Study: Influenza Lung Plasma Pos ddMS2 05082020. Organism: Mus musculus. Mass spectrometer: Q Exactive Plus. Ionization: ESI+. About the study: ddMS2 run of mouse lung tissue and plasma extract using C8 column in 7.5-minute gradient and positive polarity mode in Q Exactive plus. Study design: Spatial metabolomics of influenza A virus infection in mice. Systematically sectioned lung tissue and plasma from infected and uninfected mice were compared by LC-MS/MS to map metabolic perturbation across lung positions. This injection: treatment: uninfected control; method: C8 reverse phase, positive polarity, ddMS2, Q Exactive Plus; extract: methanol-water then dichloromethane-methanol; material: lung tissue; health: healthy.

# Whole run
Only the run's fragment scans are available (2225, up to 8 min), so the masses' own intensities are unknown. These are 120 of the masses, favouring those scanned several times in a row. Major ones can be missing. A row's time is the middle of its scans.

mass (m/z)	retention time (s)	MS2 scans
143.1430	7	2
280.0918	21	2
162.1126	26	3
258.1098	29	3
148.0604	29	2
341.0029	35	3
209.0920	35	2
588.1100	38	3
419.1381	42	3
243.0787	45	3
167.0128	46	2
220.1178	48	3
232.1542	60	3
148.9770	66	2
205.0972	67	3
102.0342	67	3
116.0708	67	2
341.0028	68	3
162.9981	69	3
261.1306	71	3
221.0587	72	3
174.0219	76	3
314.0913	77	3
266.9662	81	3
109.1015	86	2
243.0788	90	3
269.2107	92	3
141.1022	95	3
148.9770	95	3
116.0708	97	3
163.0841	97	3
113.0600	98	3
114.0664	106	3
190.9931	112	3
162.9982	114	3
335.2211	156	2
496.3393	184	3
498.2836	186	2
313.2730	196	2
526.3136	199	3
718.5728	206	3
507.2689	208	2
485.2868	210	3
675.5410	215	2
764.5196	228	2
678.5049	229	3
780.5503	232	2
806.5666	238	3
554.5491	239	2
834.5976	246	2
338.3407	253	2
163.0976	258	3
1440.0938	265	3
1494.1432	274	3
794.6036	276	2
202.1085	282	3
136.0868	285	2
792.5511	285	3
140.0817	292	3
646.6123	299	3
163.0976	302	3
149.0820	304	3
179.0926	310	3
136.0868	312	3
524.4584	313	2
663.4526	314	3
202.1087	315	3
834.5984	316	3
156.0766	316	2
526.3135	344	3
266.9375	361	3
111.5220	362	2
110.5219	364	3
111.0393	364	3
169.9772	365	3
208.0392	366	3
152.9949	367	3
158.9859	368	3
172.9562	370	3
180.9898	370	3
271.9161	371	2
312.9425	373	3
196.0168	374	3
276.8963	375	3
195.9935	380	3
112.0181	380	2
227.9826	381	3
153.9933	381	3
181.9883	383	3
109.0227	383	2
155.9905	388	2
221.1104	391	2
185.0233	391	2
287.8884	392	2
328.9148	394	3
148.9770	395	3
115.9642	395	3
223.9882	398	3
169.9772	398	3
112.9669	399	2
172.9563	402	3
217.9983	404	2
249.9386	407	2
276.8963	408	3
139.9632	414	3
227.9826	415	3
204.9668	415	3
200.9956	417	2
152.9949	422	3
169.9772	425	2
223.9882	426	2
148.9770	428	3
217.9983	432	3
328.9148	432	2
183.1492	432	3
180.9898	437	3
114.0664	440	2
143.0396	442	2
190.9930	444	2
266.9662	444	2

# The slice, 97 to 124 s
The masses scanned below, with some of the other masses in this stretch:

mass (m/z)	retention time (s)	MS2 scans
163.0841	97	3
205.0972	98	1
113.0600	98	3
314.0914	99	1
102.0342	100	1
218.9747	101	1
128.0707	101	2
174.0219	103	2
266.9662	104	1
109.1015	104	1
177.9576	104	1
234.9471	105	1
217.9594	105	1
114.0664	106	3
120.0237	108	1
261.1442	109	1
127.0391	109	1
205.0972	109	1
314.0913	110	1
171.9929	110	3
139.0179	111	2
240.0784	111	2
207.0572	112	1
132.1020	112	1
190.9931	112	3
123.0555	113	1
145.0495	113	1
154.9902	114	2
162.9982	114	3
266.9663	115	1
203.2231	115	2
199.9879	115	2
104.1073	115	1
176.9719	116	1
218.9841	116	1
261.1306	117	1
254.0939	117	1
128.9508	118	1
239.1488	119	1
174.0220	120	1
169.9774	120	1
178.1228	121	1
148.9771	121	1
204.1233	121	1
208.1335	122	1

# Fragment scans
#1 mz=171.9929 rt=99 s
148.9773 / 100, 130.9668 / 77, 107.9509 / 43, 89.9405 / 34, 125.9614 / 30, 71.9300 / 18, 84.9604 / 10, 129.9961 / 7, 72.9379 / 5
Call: Reads as inorganic or metal-containing ion.

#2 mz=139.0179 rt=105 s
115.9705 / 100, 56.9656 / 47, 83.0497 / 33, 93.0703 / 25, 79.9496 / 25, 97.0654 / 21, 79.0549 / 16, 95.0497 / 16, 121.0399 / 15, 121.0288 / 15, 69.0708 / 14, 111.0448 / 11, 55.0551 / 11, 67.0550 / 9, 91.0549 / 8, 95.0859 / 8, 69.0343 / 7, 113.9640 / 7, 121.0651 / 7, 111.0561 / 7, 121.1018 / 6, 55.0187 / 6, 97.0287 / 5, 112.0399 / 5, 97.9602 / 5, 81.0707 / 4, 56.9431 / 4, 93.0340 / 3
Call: By mass alone: 55.0551 C4H7+. Formula: undetermined. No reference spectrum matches.

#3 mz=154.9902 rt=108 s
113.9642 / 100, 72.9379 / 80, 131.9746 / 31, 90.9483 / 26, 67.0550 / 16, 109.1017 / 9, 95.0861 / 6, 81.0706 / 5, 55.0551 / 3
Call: Reads as inorganic or metal-containing ion.

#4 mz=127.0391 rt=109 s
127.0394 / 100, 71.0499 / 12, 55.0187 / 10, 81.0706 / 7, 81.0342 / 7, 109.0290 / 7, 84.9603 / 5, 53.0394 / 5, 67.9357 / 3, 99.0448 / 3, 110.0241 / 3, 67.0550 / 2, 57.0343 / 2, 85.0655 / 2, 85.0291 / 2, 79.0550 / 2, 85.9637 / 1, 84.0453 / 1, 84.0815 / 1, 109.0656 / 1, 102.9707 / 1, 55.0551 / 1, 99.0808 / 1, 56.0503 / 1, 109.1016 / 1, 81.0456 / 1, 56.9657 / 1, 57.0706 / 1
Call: Neutral losses: H2O to 109.0290, CO to 99.0448, CH2O2 to 81.0342, C2H2O3 to 53.0394. By mass alone: 109.0290 C6H5O2+, 81.0342 C5H5O+, 71.0499 C4H7O+, 55.0187 C3H3O+, 53.0394 C4H5+. Formula: undetermined. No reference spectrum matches.

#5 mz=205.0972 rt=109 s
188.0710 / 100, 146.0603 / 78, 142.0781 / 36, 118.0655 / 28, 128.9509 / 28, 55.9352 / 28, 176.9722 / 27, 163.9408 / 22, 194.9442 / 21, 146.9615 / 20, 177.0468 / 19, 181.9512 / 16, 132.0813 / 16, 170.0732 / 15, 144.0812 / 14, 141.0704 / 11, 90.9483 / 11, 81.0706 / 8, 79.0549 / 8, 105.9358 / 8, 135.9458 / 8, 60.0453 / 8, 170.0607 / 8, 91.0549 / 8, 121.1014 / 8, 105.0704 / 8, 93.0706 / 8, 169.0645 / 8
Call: Neutral losses: NH3 to 188.0710. Ion formula C11H13N2O2+; adduct and structure open. A better scan would help confirm this.

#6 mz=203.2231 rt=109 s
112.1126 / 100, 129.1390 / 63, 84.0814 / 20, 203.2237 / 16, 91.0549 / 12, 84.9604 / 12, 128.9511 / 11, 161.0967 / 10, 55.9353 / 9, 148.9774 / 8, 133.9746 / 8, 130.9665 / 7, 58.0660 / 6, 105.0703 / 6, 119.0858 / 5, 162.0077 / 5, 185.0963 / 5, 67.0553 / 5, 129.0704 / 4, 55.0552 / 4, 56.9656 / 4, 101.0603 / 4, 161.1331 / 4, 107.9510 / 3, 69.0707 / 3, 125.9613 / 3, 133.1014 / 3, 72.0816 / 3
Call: Assigned ions: 129.1390 C7H17N2+, 105.0703 C8H9+, 91.0549 C7H7+, 84.0814 C5H10N+, 67.0553 C5H7+, 58.0660 C3H8N+. [M+H]+ of C10H26N4, probably Spermine, NCCCNCCCCNCCCN.

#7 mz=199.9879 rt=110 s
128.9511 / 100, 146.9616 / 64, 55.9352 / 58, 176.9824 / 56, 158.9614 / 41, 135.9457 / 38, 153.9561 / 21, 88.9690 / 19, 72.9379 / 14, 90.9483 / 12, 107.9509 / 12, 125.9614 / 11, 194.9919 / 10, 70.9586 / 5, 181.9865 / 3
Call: Reads as inorganic or metal-containing ion.

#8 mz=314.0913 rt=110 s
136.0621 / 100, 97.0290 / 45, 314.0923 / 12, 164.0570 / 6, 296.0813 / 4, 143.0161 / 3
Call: [M+H]+ of C11H15N5O4S, probably 5'-Deoxy-5'-(methylsulfinyl)adenosine, C[S+]([O-])CC1OC(n2cnc3c(N)ncnc32)C(O)C1O. Class: 5'-deoxyribonucleosides.
Ranked candidates for C11H15N5O4S [M+H]+:
- 5'-Deoxy-5'-(methylsulfinyl)adenosine, C[S+]([O-])CC1OC(n2cnc3c(N)ncnc32)C(O)C1O, p=0.72
- not listed, p=0.28

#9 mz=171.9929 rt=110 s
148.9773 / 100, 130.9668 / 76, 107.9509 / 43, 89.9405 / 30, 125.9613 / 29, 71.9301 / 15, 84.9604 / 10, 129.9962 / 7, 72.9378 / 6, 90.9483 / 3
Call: Reads as inorganic or metal-containing ion.

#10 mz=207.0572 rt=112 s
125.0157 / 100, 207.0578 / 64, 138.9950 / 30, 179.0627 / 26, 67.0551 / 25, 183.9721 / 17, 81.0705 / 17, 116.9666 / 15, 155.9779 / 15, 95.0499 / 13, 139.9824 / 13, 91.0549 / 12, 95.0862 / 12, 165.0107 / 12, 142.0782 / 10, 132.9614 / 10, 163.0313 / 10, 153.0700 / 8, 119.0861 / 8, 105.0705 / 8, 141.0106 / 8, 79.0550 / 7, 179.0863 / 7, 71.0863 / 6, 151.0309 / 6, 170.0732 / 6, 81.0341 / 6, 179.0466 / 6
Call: Neutral losses: CO to 179.0627, C3H6 to 165.0107, C5H8 to 138.9950. Ion formula probably C12H12ClO+. Another ion of the same compound would help confirm this.

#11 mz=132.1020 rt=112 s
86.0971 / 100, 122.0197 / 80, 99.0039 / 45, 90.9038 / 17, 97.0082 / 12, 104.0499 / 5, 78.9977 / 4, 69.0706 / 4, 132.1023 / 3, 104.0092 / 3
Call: Neutral losses: CH2O2 to 86.0971. Likely formula C6H13NO2 ([M+H]+, ion C6H14NO2+). Much of the strong signal is not assigned to this ion.

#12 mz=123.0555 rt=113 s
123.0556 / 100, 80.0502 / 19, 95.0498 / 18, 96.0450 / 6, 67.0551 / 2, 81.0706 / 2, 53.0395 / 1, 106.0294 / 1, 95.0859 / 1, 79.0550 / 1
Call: Neutral losses: HCN to 96.0450, HNCO to 80.0502. [M+H]+ of C6H6N2O; a weak lead is Nicotinamide, NC(=O)c1cccnc1 or something close to it. Class: Pyridines and derivatives.
Ranked candidates for C6H6N2O [M+H]+:
- Nicotinamide, NC(=O)c1cccnc1, p=0.48
- not listed, p=0.52

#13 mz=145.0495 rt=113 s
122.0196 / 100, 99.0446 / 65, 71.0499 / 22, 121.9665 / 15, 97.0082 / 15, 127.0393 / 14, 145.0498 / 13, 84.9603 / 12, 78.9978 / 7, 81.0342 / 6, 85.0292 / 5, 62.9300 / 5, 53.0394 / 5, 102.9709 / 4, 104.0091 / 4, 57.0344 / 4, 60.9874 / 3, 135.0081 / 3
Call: Neutral losses: H2O to 127.0393, CH2O2 to 99.0446, C2H2O3 to 71.0499. Ion formula C6H9O4+; adduct and structure open. Much of the strong signal is not assigned to this ion.

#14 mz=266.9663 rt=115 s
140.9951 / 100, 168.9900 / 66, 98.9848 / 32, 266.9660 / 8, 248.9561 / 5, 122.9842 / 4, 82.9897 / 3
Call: Neutral losses: H3PO4 to 168.9900. [M+H]+ of C3H8O10P2; best candidate, uncertain: 2,3-Bisphosphoglyceric acid, O=C(O)C(COP(=O)(O)O)OP(=O)(O)O. Class: Organic phosphonic acids and derivatives.
Ranked candidates for C3H8O10P2 [M+H]+:
- 2,3-Bisphosphoglyceric acid, O=C(O)C(COP(=O)(O)O)OP(=O)(O)O, p=0.66
- 1,3-Bisphosphoglyceric acid, O=C(OP(=O)(O)O)C(O)COP(=O)(O)O, p=0.09
- (1,2-dihydroxy-3-oxo-3-phosphonooxypropyl)phosphonic acid, O=C(OP(=O)(O)O)C(O)C(O)P(=O)(O)O, p=0.03
- not listed, p=0.22

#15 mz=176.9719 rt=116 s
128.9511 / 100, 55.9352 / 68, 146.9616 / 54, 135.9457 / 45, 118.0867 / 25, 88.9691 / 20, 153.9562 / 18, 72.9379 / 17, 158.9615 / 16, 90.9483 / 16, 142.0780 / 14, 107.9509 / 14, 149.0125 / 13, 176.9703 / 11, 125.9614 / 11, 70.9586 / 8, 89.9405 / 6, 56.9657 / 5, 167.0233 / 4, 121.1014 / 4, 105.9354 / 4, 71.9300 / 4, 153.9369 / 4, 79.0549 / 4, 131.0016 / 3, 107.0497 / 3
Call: Reads as inorganic or metal-containing ion.

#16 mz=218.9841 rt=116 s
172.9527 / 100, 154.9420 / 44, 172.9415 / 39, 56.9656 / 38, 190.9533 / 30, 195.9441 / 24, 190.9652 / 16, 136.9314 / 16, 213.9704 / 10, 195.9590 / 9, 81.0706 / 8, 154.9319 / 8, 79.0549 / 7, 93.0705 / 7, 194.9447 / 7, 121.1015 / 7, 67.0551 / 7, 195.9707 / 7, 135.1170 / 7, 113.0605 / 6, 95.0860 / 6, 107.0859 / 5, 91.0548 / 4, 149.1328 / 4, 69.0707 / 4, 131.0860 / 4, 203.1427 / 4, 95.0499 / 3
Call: Reads as inorganic or metal-containing ion. A better scan would help confirm this.

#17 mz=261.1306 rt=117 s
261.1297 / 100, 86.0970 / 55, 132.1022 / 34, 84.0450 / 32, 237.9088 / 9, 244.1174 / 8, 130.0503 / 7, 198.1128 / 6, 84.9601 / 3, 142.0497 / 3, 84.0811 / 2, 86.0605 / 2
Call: Reads as inorganic or metal-containing ion. A better scan would help confirm this.

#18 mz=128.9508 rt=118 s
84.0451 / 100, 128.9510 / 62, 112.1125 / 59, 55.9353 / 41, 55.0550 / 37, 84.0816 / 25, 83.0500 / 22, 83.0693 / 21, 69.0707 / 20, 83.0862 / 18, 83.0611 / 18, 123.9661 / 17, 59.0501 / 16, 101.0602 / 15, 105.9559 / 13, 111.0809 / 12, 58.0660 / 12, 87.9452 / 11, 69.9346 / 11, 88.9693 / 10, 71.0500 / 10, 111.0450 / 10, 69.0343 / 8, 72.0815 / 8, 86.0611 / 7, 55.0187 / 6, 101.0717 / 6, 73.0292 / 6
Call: Formula: undetermined. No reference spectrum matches.

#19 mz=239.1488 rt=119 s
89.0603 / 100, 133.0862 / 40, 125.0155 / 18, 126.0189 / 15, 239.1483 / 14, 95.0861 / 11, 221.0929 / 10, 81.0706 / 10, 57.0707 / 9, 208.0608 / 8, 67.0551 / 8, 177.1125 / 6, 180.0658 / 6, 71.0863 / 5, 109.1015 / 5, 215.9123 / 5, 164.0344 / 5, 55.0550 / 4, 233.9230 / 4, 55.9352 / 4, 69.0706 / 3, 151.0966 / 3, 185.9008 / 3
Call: Fragment formulas: 133.0862 C6H13O3+, 95.0861 C7H11+, 89.0603 C4H9O2+. Likely formula C10H22O6 ([M+H]+, ion C10H23O6+).
Ranked candidates for C10H22O6 [M+H]+:
- pentaethylene glycol, OCCOCCOCCOCCOCCO, p=0.47
- OCCOCC(COCCO)COCCO, p=0.03
- not listed, p=0.50

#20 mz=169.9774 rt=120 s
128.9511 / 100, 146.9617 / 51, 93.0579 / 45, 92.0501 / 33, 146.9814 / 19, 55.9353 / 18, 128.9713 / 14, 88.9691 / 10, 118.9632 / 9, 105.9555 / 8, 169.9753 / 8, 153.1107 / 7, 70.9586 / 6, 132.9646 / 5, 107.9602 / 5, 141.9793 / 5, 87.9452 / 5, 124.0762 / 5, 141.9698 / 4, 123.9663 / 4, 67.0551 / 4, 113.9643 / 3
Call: Reads as inorganic or metal-containing ion.

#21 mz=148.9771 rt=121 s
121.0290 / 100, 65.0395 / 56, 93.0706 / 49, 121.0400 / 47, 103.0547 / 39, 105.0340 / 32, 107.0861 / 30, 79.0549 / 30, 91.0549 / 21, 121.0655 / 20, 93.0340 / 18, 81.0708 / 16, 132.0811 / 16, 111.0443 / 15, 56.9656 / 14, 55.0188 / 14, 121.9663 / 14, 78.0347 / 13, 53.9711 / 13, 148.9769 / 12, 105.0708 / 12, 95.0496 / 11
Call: Neutral losses: HCN to 121.9663. Formula: undetermined. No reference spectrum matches.

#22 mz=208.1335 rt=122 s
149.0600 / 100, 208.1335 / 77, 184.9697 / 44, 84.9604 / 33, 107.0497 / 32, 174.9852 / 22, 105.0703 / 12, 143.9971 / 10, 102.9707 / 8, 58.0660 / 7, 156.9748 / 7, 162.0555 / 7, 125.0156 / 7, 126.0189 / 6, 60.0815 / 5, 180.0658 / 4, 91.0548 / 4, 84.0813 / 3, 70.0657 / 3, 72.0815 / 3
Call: Neutral losses: C3H9N to 149.0600. Ion formula probably C12H18NO2+. A better scan would help confirm this.

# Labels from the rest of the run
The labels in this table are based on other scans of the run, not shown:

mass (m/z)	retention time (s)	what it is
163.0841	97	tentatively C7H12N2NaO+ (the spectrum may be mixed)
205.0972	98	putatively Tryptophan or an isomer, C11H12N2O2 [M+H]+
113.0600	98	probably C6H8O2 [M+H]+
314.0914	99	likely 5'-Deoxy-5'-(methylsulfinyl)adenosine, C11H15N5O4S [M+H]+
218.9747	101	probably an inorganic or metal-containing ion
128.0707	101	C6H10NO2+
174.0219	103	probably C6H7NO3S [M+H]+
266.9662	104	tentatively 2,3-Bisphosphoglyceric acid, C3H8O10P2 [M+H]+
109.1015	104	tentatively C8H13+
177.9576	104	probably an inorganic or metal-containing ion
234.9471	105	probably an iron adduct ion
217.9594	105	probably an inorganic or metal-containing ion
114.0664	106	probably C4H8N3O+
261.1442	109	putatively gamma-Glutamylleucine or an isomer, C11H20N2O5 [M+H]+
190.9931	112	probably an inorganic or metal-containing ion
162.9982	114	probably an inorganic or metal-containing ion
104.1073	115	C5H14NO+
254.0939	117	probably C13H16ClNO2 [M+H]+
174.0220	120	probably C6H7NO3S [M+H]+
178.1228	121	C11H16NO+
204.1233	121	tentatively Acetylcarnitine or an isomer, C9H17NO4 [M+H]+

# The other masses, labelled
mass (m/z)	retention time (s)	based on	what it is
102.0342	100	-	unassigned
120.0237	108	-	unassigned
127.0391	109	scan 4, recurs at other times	unassigned (perhaps background, or a peak's tail)
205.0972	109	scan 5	probably C11H13N2O2+
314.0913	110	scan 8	likely 5'-Deoxy-5'-(methylsulfinyl)adenosine, C11H15N5O4S [M+H]+
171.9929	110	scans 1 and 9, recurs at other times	probably an inorganic or metal-containing ion (perhaps background, or a peak's tail)
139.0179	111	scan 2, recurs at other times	unassigned (perhaps background, or a peak's tail)
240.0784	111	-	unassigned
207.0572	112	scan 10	tentatively C12H12ClO+
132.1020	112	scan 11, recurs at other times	probably C6H13NO2 [M+H]+ (the spectrum may be mixed) (perhaps background, or a peak's tail)
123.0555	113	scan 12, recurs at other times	tentatively Nicotinamide or an isomer, C6H6N2O [M+H]+ (perhaps background, or a peak's tail)
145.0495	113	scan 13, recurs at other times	probably C6H9O4+ (the spectrum may be mixed) (perhaps background, or a peak's tail)
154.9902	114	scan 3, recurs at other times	probably an inorganic or metal-containing ion (perhaps background, or a peak's tail)
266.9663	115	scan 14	tentatively 2,3-Bisphosphoglyceric acid, C3H8O10P2 [M+H]+
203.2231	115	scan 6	likely Spermine, C10H26N4 [M+H]+
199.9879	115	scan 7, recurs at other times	probably an inorganic or metal-containing ion (perhaps background, or a peak's tail)
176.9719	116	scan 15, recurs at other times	probably an inorganic or metal-containing ion (perhaps background, or a peak's tail)
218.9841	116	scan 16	probably an inorganic or metal-containing ion
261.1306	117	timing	probably [M+Na]+ of the molecule that gives 239.1488 (C10H22O6)
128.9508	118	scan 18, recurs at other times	unassigned (perhaps background, or a peak's tail)
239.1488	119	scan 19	probably C10H22O6 [M+H]+
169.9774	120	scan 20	probably an inorganic or metal-containing ion
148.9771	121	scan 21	unassigned
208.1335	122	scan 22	tentatively C12H18NO2+

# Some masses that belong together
- At 119 s, 2 masses probably come from one molecule, C10H22O6: 239.1488 [M+H]+ and 261.1306 [M+Na]+.